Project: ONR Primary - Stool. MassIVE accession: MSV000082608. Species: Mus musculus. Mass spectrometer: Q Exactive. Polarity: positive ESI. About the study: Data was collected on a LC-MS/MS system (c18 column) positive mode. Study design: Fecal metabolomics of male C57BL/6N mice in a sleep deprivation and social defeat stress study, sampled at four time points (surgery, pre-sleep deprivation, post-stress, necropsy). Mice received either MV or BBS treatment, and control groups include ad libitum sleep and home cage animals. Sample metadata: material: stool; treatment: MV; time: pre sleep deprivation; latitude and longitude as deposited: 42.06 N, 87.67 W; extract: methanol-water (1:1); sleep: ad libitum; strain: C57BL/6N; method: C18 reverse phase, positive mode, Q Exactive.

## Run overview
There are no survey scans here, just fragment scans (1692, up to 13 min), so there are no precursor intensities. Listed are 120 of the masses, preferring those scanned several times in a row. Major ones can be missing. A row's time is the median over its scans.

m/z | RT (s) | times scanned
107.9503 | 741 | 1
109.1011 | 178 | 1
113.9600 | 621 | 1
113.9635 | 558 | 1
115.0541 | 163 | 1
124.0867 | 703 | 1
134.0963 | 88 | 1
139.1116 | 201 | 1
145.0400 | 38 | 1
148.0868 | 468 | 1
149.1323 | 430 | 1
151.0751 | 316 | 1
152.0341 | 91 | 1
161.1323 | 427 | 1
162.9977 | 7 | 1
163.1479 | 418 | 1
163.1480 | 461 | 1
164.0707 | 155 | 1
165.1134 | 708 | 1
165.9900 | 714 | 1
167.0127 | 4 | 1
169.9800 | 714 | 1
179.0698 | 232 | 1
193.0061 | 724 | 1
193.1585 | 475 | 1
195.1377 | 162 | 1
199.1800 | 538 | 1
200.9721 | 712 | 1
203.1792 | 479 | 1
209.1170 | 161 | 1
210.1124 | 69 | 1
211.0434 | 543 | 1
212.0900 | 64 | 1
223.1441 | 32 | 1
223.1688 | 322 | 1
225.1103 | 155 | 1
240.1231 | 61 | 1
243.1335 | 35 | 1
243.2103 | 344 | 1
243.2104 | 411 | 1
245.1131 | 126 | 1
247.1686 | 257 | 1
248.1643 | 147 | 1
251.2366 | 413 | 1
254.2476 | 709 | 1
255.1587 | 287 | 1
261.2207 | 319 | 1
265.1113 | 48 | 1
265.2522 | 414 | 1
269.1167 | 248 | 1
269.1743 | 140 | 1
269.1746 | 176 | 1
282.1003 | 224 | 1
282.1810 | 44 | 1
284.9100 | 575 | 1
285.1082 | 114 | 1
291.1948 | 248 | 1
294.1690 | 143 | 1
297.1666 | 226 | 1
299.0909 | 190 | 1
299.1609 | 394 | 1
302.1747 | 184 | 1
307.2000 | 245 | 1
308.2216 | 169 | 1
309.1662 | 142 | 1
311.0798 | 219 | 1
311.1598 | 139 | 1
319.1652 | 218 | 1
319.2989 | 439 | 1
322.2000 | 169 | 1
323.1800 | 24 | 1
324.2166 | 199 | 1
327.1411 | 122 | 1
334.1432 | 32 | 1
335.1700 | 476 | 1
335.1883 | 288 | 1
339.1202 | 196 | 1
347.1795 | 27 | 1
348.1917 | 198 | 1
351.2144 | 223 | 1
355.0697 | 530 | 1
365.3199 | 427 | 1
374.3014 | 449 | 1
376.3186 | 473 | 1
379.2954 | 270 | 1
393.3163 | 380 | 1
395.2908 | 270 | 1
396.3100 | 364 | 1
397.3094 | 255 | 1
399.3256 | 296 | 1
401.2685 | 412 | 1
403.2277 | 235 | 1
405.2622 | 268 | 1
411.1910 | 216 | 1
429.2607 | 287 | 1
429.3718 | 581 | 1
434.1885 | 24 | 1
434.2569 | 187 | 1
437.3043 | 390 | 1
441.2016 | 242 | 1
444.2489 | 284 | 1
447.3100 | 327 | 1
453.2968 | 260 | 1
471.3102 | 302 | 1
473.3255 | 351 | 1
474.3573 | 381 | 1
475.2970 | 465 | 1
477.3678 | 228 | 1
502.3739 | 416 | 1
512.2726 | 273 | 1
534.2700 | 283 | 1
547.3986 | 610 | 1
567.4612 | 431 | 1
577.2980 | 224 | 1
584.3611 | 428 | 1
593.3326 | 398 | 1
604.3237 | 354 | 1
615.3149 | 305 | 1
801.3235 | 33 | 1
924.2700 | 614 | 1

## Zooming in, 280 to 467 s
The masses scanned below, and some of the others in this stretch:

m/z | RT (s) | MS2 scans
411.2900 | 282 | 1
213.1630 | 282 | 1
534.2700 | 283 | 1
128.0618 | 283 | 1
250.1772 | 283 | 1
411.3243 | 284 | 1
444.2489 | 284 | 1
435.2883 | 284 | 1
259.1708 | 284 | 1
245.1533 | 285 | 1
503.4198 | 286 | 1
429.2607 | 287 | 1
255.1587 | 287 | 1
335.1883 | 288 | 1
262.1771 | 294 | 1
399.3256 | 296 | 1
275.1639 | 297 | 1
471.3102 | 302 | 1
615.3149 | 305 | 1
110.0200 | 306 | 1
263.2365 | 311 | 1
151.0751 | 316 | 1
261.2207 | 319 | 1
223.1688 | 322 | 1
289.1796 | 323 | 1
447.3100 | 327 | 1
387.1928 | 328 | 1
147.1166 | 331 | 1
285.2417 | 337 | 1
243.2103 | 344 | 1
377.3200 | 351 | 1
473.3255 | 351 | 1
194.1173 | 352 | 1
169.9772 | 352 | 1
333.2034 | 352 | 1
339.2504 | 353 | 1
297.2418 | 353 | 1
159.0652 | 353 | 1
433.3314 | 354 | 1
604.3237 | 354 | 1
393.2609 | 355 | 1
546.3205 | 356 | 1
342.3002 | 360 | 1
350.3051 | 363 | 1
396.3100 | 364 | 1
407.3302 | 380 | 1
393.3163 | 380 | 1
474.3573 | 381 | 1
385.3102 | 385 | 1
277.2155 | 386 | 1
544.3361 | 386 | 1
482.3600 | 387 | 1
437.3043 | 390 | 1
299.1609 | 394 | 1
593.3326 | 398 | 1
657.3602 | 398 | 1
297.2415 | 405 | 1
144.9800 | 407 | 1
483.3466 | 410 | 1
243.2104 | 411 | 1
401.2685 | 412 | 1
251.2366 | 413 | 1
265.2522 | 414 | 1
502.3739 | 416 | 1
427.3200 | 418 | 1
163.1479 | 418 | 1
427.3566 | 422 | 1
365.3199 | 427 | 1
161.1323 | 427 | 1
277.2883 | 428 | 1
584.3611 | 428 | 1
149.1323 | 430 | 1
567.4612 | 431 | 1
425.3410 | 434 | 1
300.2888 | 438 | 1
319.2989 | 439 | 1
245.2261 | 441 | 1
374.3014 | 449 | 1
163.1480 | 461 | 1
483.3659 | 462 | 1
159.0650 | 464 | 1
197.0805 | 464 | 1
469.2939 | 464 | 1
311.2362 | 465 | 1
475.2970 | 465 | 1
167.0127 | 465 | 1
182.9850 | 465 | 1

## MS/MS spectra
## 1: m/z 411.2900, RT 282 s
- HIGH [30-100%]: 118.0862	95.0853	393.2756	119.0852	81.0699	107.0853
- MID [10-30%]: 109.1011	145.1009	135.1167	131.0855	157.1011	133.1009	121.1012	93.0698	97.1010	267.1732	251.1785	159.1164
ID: Best ion formula, uncertain: C27H39O3+. A better scan would help confirm this. Confidence 0.89.
Annotated peaks: m/z 267.1732 C19H23O+ (loss of C8H16O2); m/z 251.1785 C19H23+ (loss of C8H16O3); m/z 159.1164 C12H15+; m/z 157.1011 C12H13+; m/z 145.1009 C11H13+; m/z 135.1167 C10H15+; m/z 133.1009 C10H13+; m/z 131.0855 C10H11+; m/z 121.1012 C9H13+; m/z 119.0852 C9H11+; m/z 109.1011 C8H13+; m/z 107.0853 C8H11+; m/z 97.1010 C7H13+; m/z 95.0853 C7H11+; m/z 93.0698 C7H9+; m/z 81.0699 C6H9+
Candidates, with the chance of each: CC(=O)OC1CC2C3(C)CCCC(C)(C)C3CCC2(C)C2CC=C(C=O)C(C=O)C12C as [M+H-H2O]+: 0.06; CC(C=CC(O)C(C)(C)C(=O)O)C1CCC2C(=CC=C3CC(O)CC(O)C3)CCCC21C as [M+H-2H2O]+: 0.03; CC(=O)OC1CCC2(C)C3CCC4(C)C(CC5CCCCC54C(C)=O)C3CC3OC32C1 as [M+H-H2O]+: 0.03; something else: 0.88

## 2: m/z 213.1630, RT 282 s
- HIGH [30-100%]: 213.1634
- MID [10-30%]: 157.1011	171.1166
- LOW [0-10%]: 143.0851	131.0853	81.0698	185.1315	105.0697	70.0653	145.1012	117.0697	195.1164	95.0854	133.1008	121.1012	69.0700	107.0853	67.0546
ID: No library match. Formula: undetermined. Precursor loses C2H4 to 185.1315, C3H6 to 171.1166, C4H8 to 157.1011, C5H8 to 145.1012. Small ions: 171.1166 C13H15+, 157.1011 C12H13+, 145.1012 C11H13+, 143.0851 C11H11+, 133.1008 C10H13+, 131.0853 C10H11+, 121.1012 C9H13+, 117.0697 C9H9+, 107.0853 C8H11+, 105.0697 C8H9+, 95.0854 C7H11+, 81.0698 C6H9+, 69.0700 C5H9+, 67.0546 C5H7+.

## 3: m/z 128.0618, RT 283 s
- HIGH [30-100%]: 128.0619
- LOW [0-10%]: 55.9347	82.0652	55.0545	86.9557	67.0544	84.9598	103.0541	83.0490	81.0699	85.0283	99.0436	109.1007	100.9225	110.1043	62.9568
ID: Likely inorganic or metal-containing ion. A better scan would help confirm this. Confidence 0.78.

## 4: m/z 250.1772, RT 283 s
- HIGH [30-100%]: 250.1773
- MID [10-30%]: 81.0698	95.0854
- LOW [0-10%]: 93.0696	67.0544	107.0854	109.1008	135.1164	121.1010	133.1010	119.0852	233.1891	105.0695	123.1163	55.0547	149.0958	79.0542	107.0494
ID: C13H25NNaO2+; most likely C13H25NO2 as [M+Na]+. No structure assigned. Another ion of the same compound would help confirm this. Confidence 0.79.
Annotated peaks: m/z 250.1773 C13H25NNaO2+ (precursor); m/z 149.0958 C10H13O+; m/z 135.1164 C10H15+; m/z 133.1010 C10H13+; m/z 123.1163 C9H15+ (loss of C4H10NNaO2); m/z 121.1010 C9H13+; m/z 119.0852 C9H11+; m/z 109.1008 C8H13+ (loss of C5H12NNaO2); m/z 107.0854 C8H11+; m/z 107.0494 C7H7O+; m/z 105.0695 C8H9+; m/z 95.0854 C7H11+ (loss of C6H14NNaO2); m/z 93.0696 C7H9+; m/z 81.0698 C6H9+ (loss of C7H16NNaO2); m/z 79.0542 C6H7+; m/z 67.0544 C5H7+ (loss of C8H18NNaO2); m/z 55.0547 C4H7+ (loss of C9H18NNaO2)

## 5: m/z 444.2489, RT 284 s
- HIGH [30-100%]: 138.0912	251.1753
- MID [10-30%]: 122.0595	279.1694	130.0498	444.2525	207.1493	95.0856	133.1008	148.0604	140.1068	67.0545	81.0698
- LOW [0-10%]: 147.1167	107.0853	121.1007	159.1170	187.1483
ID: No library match. Formula candidates: C24H34N3O5+ 0.70. If right, neutral C24H33N3O5, [M+H]+. Under C24H34N3O5+: peaks explained: 279.1694 C15H23N2O3+, 251.1753 C14H23N2O2+, 207.1493 C12H19N2O+, 187.1483 C14H19+, 159.1170 C12H15+, 148.0604 C5H10NO4+, 147.1167 C11H15+, 140.1068 C8H14NO+, 138.0912 C8H12NO+, 133.1008 C10H13+, 130.0498 C5H8NO3+, 122.0595 C7H8NO+, 121.1007 C9H13+, 107.0853 C8H11+, 95.0856 C7H11+, 81.0698 C6H9+, 67.0545 C5H7+.

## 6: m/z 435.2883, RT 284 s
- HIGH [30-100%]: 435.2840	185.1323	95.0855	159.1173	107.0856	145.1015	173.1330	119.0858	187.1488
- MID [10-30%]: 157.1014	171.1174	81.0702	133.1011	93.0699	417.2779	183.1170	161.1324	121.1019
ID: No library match. Formula candidates: C29H39O3+ 0.80; C22H44O6P+ 0.18. Under C29H39O3+: fragments: 417.2779 C29H37O2+, 187.1488 C14H19+, 185.1323 C14H17+, 183.1170 C14H15+, 173.1330 C13H17+, 171.1174 C13H15+, 161.1324 C12H17+, 159.1173 C12H15+, 157.1014 C12H13+, 145.1015 C11H13+, 133.1011 C10H13+, 121.1019 C9H13+, 119.0858 C9H11+, 107.0856 C8H11+, 95.0855 C7H11+, 93.0699 C7H9+, 81.0702 C6H9+. Precursor loses H2O to 417.2779.

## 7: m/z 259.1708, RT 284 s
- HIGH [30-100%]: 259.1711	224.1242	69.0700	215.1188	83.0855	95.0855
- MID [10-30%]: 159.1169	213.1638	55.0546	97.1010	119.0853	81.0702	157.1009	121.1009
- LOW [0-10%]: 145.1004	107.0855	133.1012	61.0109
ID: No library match. Formula: undetermined. Small ions: 159.1169 C12H15+, 157.1009 C12H13+, 133.1012 C10H13+, 121.1009 C9H13+, 119.0853 C9H11+, 107.0855 C8H11+, 97.1010 C7H13+, 95.0855 C7H11+, 83.0855 C6H11+, 81.0702 C6H9+, 69.0700 C5H9+, 55.0546 C4H7+.

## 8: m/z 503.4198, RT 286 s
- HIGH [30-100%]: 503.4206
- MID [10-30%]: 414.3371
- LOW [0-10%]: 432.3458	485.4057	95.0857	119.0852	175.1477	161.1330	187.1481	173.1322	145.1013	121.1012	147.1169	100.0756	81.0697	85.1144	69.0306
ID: [M+H]+ of C31H54N2O3; a weak lead is CC(CCC(=O)NCCCN1CCCC1)C1CCC2C3C(O)CC4CC(O)CCC4(C)C3CCC12C or something close to it. Confidence 0.52. Class: Steroids and steroid derivatives.
Annotated peaks: m/z 503.4206 C31H55N2O3+ (precursor); m/z 432.3458 C27H46NO3+ (loss of C4H9N); m/z 414.3371 C27H44NO2+ (loss of C4H11NO); m/z 187.1481 C14H19+; m/z 175.1477 C13H19+; m/z 173.1322 C13H17+; m/z 161.1330 C12H17+; m/z 147.1169 C11H15+; m/z 145.1013 C11H13+; m/z 121.1012 C9H13+; m/z 119.0852 C9H11+; m/z 100.0756 C5H10NO+; m/z 95.0857 C7H11+; m/z 81.0697 C6H9+
Candidates for C31H54N2O3 [M+H]+, with the chance of each: CC(CCC(=O)NCCCN1CCCC1)C1CCC2C3C(O)CC4CC(O)CCC4(C)C3CCC12C: 0.10; CC(CCC(=O)NCCCN1CCCC1)C1CCC2C3CCC4CC(O)CCC4(C)C3CC(O)C12C (in silico): 0.03; something else: 0.87

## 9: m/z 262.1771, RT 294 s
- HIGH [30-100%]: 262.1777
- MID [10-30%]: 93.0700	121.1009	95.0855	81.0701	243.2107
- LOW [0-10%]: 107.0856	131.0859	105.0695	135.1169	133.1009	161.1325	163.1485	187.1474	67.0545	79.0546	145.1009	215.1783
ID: Best ion formula, uncertain: C14H25NNaO2+. Another ion of the same compound would help confirm this. Confidence 0.70.
Annotated peaks: m/z 262.1777 C14H25NNaO2+ (precursor); m/z 187.1474 C14H19+; m/z 163.1485 C12H19+ (loss of C2H6NNaO2); m/z 161.1325 C12H17+; m/z 145.1009 C11H13+; m/z 135.1169 C10H15+ (loss of C4H10NNaO2); m/z 133.1009 C10H13+; m/z 131.0859 C10H11+; m/z 121.1009 C9H13+ (loss of C5H12NNaO2); m/z 107.0856 C8H11+ (loss of C6H14NNaO2); m/z 105.0695 C8H9+; m/z 95.0855 C7H11+ (loss of C7H14NNaO2); m/z 93.0700 C7H9+ (loss of C7H16NNaO2); m/z 81.0701 C6H9+ (loss of C8H16NNaO2); m/z 79.0546 C6H7+ (loss of C8H18NNaO2); m/z 67.0545 C5H7+ (loss of C9H18NNaO2)

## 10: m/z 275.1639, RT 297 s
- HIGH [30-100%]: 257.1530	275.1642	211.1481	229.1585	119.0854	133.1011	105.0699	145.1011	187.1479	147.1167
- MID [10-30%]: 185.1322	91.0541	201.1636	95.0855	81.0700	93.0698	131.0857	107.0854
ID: Ion formula C17H23O3+; adduct and structure open. Confidence 0.99.
Annotated peaks: m/z 275.1642 C17H23O3+ (precursor); m/z 257.1530 C17H21O2+ (loss of H2O); m/z 229.1585 C16H21O+ (loss of CH2O2); m/z 211.1481 C16H19+ (loss of CH2O2 + H2O); m/z 201.1636 C15H21+ (loss of C2H2O3); m/z 187.1479 C14H19+ (loss of C3H4O3); m/z 185.1322 C14H17+ (loss of C3H6O3); m/z 147.1167 C11H15+ (loss of C6H8O3); m/z 145.1011 C11H13+ (loss of C6H10O3); m/z 133.1011 C10H13+ (loss of C7H10O3); m/z 131.0857 C10H11+ (loss of C7H12O3); m/z 119.0854 C9H11+ (loss of C8H12O3); m/z 107.0854 C8H11+ (loss of C9H12O3); m/z 105.0699 C8H9+ (loss of C9H14O3); m/z 95.0855 C7H11+ (loss of C10H12O3); m/z 93.0698 C7H9+ (loss of C10H14O3); m/z 91.0541 C7H7+ (loss of C10H16O3); m/z 81.0700 C6H9+ (loss of C11H14O3)

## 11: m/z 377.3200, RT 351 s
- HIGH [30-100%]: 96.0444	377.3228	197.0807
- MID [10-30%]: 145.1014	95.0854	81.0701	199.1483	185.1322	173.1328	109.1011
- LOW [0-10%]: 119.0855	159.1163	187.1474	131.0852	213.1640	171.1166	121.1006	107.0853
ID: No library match. Formula: undetermined. Small ions: 173.1328 C13H17+, 171.1166 C13H15+, 159.1163 C12H15+, 145.1014 C11H13+, 131.0852 C10H11+, 121.1006 C9H13+, 119.0855 C9H11+, 109.1011 C8H13+, 107.0853 C8H11+, 96.0444 C5H6NO+, 95.0854 C7H11+, 81.0701 C6H9+.

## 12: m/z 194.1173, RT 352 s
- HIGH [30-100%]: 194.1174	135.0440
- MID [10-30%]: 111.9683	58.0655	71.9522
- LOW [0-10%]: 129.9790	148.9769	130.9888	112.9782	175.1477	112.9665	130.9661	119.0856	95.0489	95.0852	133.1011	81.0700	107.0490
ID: Tentatively (4-carboxyphenyl)methyl-trimethylazanium, C[N+](C)(C)Cc1ccc(C(=O)O)cc1 (C11H16NO2, [M]+). Confidence 0.51.
Annotated peaks: m/z 194.1174 C11H16NO2+ (precursor); m/z 135.0440 C8H7O2+ (loss of C3H9N); m/z 119.0856 C9H11+ (loss of C2H5NO2); m/z 58.0655 C3H8N+ (loss of C8H8O2)
Candidates for C11H16NO2 [M]+, with the chance of each: (4-carboxyphenyl)methyl-trimethylazanium, C[N+](C)(C)Cc1ccc(C(=O)O)cc1: 0.51; something else: 0.49

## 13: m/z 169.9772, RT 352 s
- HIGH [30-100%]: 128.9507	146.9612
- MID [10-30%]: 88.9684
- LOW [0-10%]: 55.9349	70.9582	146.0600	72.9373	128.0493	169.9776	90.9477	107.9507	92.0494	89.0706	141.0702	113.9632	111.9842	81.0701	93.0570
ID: Likely inorganic or metal-containing ion. Confidence 0.80.

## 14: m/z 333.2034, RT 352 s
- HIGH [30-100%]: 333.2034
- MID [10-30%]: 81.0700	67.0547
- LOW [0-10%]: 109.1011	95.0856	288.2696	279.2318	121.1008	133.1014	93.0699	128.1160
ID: Probably FA 18:3;O2, C18H30O4, as [M+Na]+. Confidence 0.72.
Annotated peaks: m/z 333.2034 C18H30NaO4+ (precursor); m/z 133.1014 C10H13+; m/z 121.1008 C9H13+; m/z 109.1011 C8H13+; m/z 95.0856 C7H11+; m/z 93.0699 C7H9+; m/z 81.0700 C6H9+; m/z 67.0547 C5H7+

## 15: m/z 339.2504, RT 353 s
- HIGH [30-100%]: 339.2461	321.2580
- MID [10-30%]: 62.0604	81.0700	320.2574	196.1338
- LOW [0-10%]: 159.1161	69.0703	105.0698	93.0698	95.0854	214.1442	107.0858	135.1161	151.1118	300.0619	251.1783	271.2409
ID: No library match. Formula: undetermined. Small ions: 135.1161 C10H15+, 107.0858 C8H11+, 105.0698 C8H9+, 95.0854 C7H11+, 93.0698 C7H9+, 81.0700 C6H9+, 69.0703 C5H9+, 62.0604 C2H8NO+.

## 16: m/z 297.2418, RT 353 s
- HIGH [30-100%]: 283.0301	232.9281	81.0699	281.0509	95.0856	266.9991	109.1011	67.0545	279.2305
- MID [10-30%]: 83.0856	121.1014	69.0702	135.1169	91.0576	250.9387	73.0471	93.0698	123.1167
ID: Ion formula C18H33O3+; adduct and structure open. Confidence 1.00.
Annotated peaks: m/z 279.2305 C18H31O2+ (loss of H2O); m/z 135.1169 C10H15+ (loss of C8H18O3); m/z 123.1167 C9H15+ (loss of C9H18O3); m/z 121.1014 C9H13+ (loss of C9H20O3); m/z 109.1011 C8H13+ (loss of C10H20O3); m/z 95.0856 C7H11+; m/z 93.0698 C7H9+; m/z 83.0856 C6H11+; m/z 81.0699 C6H9+; m/z 69.0702 C5H9+; m/z 67.0545 C5H7+

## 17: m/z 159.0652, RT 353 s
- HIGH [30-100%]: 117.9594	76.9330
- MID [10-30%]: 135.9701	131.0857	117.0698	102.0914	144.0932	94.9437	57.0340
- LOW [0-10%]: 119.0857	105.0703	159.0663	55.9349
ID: Likely inorganic or metal-containing ion. A better scan would help confirm this. Confidence 0.78.

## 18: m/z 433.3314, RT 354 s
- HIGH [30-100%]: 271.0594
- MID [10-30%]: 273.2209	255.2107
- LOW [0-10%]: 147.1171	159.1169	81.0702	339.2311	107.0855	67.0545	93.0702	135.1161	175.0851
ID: Best ion formula, uncertain: C27H45O4+. Some main peaks are unassigned, so the spectrum may be mixed.

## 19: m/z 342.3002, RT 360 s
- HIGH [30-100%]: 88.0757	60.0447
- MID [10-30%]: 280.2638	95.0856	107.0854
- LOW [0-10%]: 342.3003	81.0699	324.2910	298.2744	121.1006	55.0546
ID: Best ion formula, uncertain: C20H40NO3+. Confidence 0.81.
Annotated peaks: m/z 342.3003 C20H40NO3+ (precursor); m/z 324.2910 C20H38NO2+ (loss of H2O); m/z 298.2744 C18H36NO2+ (loss of C2H4O); m/z 280.2638 C18H34NO+ (loss of C2H6O2); m/z 121.1006 C9H13+; m/z 107.0854 C8H11+; m/z 95.0856 C7H11+; m/z 88.0757 C4H10NO+; m/z 81.0699 C6H9+; m/z 60.0447 C2H6NO+; m/z 55.0546 C4H7+

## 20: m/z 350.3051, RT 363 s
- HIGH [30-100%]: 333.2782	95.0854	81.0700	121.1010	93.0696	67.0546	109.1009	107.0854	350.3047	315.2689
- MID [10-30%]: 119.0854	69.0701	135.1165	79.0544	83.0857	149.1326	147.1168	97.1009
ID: Ion formula C22H40NO2+; adduct and structure open. Confidence 1.00.
Annotated peaks: m/z 350.3047 C22H40NO2+ (precursor); m/z 333.2782 C22H37O2+ (loss of NH3); m/z 315.2689 C22H35O+ (loss of H2O + NH3); m/z 149.1326 C11H17+; m/z 147.1168 C11H15+; m/z 135.1165 C10H15+; m/z 121.1010 C9H13+; m/z 119.0854 C9H11+; m/z 109.1009 C8H13+; m/z 107.0854 C8H11+; m/z 97.1009 C7H13+; m/z 95.0854 C7H11+; m/z 93.0696 C7H9+; m/z 83.0857 C6H11+; m/z 81.0700 C6H9+; m/z 79.0544 C6H7+; m/z 69.0701 C5H9+; m/z 67.0546 C5H7+

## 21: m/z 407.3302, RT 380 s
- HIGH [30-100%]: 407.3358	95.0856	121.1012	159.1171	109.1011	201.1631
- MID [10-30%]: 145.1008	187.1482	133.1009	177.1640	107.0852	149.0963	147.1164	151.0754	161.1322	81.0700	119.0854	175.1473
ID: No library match. Formula candidates: C29H43O+ 0.88. Under C29H43O+: fragment formulas: 201.1631 C15H21+, 187.1482 C14H19+, 177.1640 C13H21+, 175.1473 C13H19+, 161.1322 C12H17+, 159.1171 C12H15+, 149.0963 C10H13O+, 147.1164 C11H15+, 145.1008 C11H13+, 133.1009 C10H13+, 121.1012 C9H13+, 119.0854 C9H11+, 109.1011 C8H13+, 107.0852 C8H11+, 95.0856 C7H11+, 81.0700 C6H9+.

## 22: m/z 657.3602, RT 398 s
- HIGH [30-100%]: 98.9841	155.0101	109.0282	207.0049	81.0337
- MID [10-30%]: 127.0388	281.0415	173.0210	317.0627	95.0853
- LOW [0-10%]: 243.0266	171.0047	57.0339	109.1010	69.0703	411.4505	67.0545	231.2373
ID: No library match. Formula candidates: C30H58O13P+ 0.25. Small ions: 127.0388 C6H7O3+, 109.1010 C8H13+, 109.0282 C6H5O2+, 95.0853 C7H11+, 81.0337 C5H5O+, 57.0339 C3H5O+.

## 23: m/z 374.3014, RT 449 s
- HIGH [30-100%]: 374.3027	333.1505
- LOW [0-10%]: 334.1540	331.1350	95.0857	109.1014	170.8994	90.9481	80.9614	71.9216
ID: Best ion formula, uncertain: C22H41NNaO2+. Another ion of the same compound would help confirm this.

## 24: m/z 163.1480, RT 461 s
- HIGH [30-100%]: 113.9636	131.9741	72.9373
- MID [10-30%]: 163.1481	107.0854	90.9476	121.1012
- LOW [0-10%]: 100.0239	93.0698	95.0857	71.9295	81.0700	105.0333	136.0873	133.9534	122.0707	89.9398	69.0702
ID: Best ion formula, uncertain: C12H19+. Possibly formed in the source. Some main peaks are unassigned, so the spectrum may be mixed.

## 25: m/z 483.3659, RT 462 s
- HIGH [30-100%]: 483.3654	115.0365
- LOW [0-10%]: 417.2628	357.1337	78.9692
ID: Best ion formula, uncertain: C26H52NaO6+. A better scan would help confirm this. Confidence 0.76.
Annotated peaks: m/z 483.3654 C26H52NaO6+ (precursor); m/z 115.0365 C3H8NaO3+
Candidates for C26H52O6 [M+Na]+, with the chance of each: 2-(hydroxymethyl)-6-icosoxyoxane-3,4,5-triol, CCCCCCCCCCCCCCCCCCCCOC1OC(CO)C(O)C(O)C1O: 0.09; 2-[2-[2-(2-hydroxyethoxy)ethoxy]ethoxy]ethyl octadecanoate, CCCCCCCCCCCCCCCCCC(=O)OCCOCCOCCOCCO: 0.04; something else: 0.87

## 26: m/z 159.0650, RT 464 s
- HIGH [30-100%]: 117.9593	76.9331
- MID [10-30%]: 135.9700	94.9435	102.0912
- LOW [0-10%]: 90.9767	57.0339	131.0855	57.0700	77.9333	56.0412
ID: Likely inorganic or metal-containing ion. Confidence 0.80.

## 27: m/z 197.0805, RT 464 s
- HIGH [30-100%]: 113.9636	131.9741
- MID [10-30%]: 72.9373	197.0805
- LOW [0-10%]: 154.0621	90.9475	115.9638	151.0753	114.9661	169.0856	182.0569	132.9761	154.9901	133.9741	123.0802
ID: C10H13O4+; most likely C10H12O4 as [M+H]+. No structure assigned. Some main peaks are unassigned, so the spectrum may be mixed.

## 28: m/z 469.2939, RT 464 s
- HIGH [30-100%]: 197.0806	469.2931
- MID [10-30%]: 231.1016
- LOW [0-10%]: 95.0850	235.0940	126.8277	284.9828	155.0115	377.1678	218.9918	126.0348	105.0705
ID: Best ion formula, uncertain: C29H41O5+. Confidence 0.63.
Annotated peaks: m/z 469.2931 C29H41O5+ (precursor); m/z 231.1016 C14H15O3+; m/z 197.0806 C10H13O4+; m/z 105.0705 C8H9+; m/z 95.0850 C7H11+

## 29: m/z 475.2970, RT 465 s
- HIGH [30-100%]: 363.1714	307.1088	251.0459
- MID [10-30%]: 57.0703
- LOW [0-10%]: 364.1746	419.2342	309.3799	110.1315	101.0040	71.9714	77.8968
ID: Tentatively bis(2,4-ditert-butylphenyl) hydrogen phosphate, CC(C)(C)c1ccc(OP(=O)(O)Oc2ccc(C(C)(C)C)cc2C(C)(C)C)c(C(C)(C)C)c1 (C28H43O4P, [M+H]+). Confidence 0.58.
Annotated peaks: m/z 419.2342 C24H36O4P+ (loss of C4H8); m/z 363.1714 C20H28O4P+ (loss of C8H16); m/z 307.1088 C16H20O4P+ (loss of C12H24); m/z 251.0459 C12H12O4P+; m/z 57.0703 C4H9+
Candidates for C28H43O4P [M+H]+, with the chance of each: bis(2,4-ditert-butylphenyl) hydrogen phosphate, CC(C)(C)c1ccc(OP(=O)(O)Oc2ccc(C(C)(C)C)cc2C(C)(C)C)c(C(C)(C)C)c1: 0.58; something else: 0.42

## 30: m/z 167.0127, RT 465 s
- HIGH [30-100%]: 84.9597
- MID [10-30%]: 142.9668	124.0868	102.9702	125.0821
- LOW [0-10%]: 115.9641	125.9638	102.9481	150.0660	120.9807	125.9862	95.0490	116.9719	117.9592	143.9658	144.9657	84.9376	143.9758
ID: Likely inorganic or metal-containing ion. Confidence 0.80.

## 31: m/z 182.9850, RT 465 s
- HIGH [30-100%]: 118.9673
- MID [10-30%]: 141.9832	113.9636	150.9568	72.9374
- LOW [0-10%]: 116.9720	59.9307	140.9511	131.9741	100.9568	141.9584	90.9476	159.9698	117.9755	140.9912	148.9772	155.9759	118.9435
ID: Likely inorganic or metal-containing ion. Confidence 0.80.

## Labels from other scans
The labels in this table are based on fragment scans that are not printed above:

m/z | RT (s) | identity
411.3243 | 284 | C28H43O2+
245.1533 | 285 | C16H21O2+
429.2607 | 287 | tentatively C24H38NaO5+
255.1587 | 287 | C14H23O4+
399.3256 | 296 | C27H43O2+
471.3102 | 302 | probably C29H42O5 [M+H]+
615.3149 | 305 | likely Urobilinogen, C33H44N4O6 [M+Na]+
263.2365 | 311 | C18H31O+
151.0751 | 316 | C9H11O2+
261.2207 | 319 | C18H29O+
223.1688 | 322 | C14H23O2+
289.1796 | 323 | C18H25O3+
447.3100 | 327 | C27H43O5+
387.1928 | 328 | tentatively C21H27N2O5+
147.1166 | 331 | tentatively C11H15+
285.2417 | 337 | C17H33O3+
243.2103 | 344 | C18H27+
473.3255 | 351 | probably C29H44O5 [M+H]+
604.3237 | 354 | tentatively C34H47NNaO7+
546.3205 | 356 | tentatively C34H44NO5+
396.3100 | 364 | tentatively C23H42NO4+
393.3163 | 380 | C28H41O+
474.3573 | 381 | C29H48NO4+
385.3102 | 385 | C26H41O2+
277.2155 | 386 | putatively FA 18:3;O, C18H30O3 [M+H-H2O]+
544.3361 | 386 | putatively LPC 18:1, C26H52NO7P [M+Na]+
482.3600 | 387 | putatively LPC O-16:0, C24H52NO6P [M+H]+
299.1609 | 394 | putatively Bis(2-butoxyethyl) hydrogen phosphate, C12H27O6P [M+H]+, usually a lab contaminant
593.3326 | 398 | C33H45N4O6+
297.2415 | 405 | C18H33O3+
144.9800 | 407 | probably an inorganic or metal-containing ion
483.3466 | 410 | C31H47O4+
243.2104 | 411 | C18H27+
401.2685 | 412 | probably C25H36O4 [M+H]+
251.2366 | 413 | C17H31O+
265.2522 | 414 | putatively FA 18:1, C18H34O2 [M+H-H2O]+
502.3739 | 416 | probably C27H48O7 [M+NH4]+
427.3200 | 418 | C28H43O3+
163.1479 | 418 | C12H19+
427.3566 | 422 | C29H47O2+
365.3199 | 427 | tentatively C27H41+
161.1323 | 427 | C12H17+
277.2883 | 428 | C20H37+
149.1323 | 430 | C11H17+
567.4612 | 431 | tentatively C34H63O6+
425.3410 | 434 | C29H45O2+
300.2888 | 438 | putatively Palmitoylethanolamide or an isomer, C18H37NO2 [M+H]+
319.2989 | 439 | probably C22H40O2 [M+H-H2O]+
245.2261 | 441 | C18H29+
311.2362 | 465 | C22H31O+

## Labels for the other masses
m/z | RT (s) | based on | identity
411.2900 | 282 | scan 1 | tentatively C27H39O3+
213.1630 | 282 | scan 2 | unknown
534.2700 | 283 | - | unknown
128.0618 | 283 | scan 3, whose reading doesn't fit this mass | unknown
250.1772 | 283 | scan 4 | probably C13H25NO2 [M+Na]+
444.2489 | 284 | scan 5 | unknown
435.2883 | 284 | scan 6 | unknown
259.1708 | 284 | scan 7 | unknown
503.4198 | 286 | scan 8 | tentatively CC(CCC(=O)NCCCN1CCCC1)C1CCC2C3C(O)CC4CC(O)CCC4(C)C3CCC12C or an isomer, C31H54N2O3 [M+H]+
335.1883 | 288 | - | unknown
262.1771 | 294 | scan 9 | tentatively C14H25NNaO2+
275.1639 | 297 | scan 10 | C17H23O3+
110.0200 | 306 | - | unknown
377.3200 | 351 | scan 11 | unknown
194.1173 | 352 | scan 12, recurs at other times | tentatively (4-carboxyphenyl)methyl-trimethylazanium, C11H16NO2 [M]+, usually a lab contaminant (perhaps background, or a peak's tail)
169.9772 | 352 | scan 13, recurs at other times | probably an inorganic or metal-containing ion (perhaps background, or a peak's tail)
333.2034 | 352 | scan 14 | likely FA 18:3;O2, C18H30O4 [M+Na]+
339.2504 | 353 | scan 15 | unknown
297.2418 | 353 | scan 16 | C18H33O3+
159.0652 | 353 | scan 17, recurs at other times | probably an inorganic or metal-containing ion (perhaps background, or a peak's tail)
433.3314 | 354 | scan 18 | tentatively C27H45O4+ (the spectrum may be mixed)
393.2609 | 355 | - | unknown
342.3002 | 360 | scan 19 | tentatively C20H40NO3+
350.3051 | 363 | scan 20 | C22H40NO2+
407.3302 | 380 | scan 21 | unknown
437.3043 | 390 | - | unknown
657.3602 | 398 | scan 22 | unknown
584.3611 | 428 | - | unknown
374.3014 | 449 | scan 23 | tentatively C22H41NNaO2+
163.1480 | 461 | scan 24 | tentatively C12H19+ (the spectrum may be mixed)
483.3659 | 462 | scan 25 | tentatively C26H52NaO6+
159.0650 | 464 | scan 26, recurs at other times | probably an inorganic or metal-containing ion (perhaps background, or a peak's tail)
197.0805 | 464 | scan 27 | probably C10H12O4 [M+H]+ (the spectrum may be mixed)
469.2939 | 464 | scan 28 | tentatively C29H41O5+
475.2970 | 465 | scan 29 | tentatively bis(2,4-ditert-butylphenyl) hydrogen phosphate, C28H43O4P [M+H]+, usually a lab contaminant
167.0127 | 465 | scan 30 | probably an inorganic or metal-containing ion
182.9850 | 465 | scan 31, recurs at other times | probably an inorganic or metal-containing ion (perhaps background, or a peak's tail)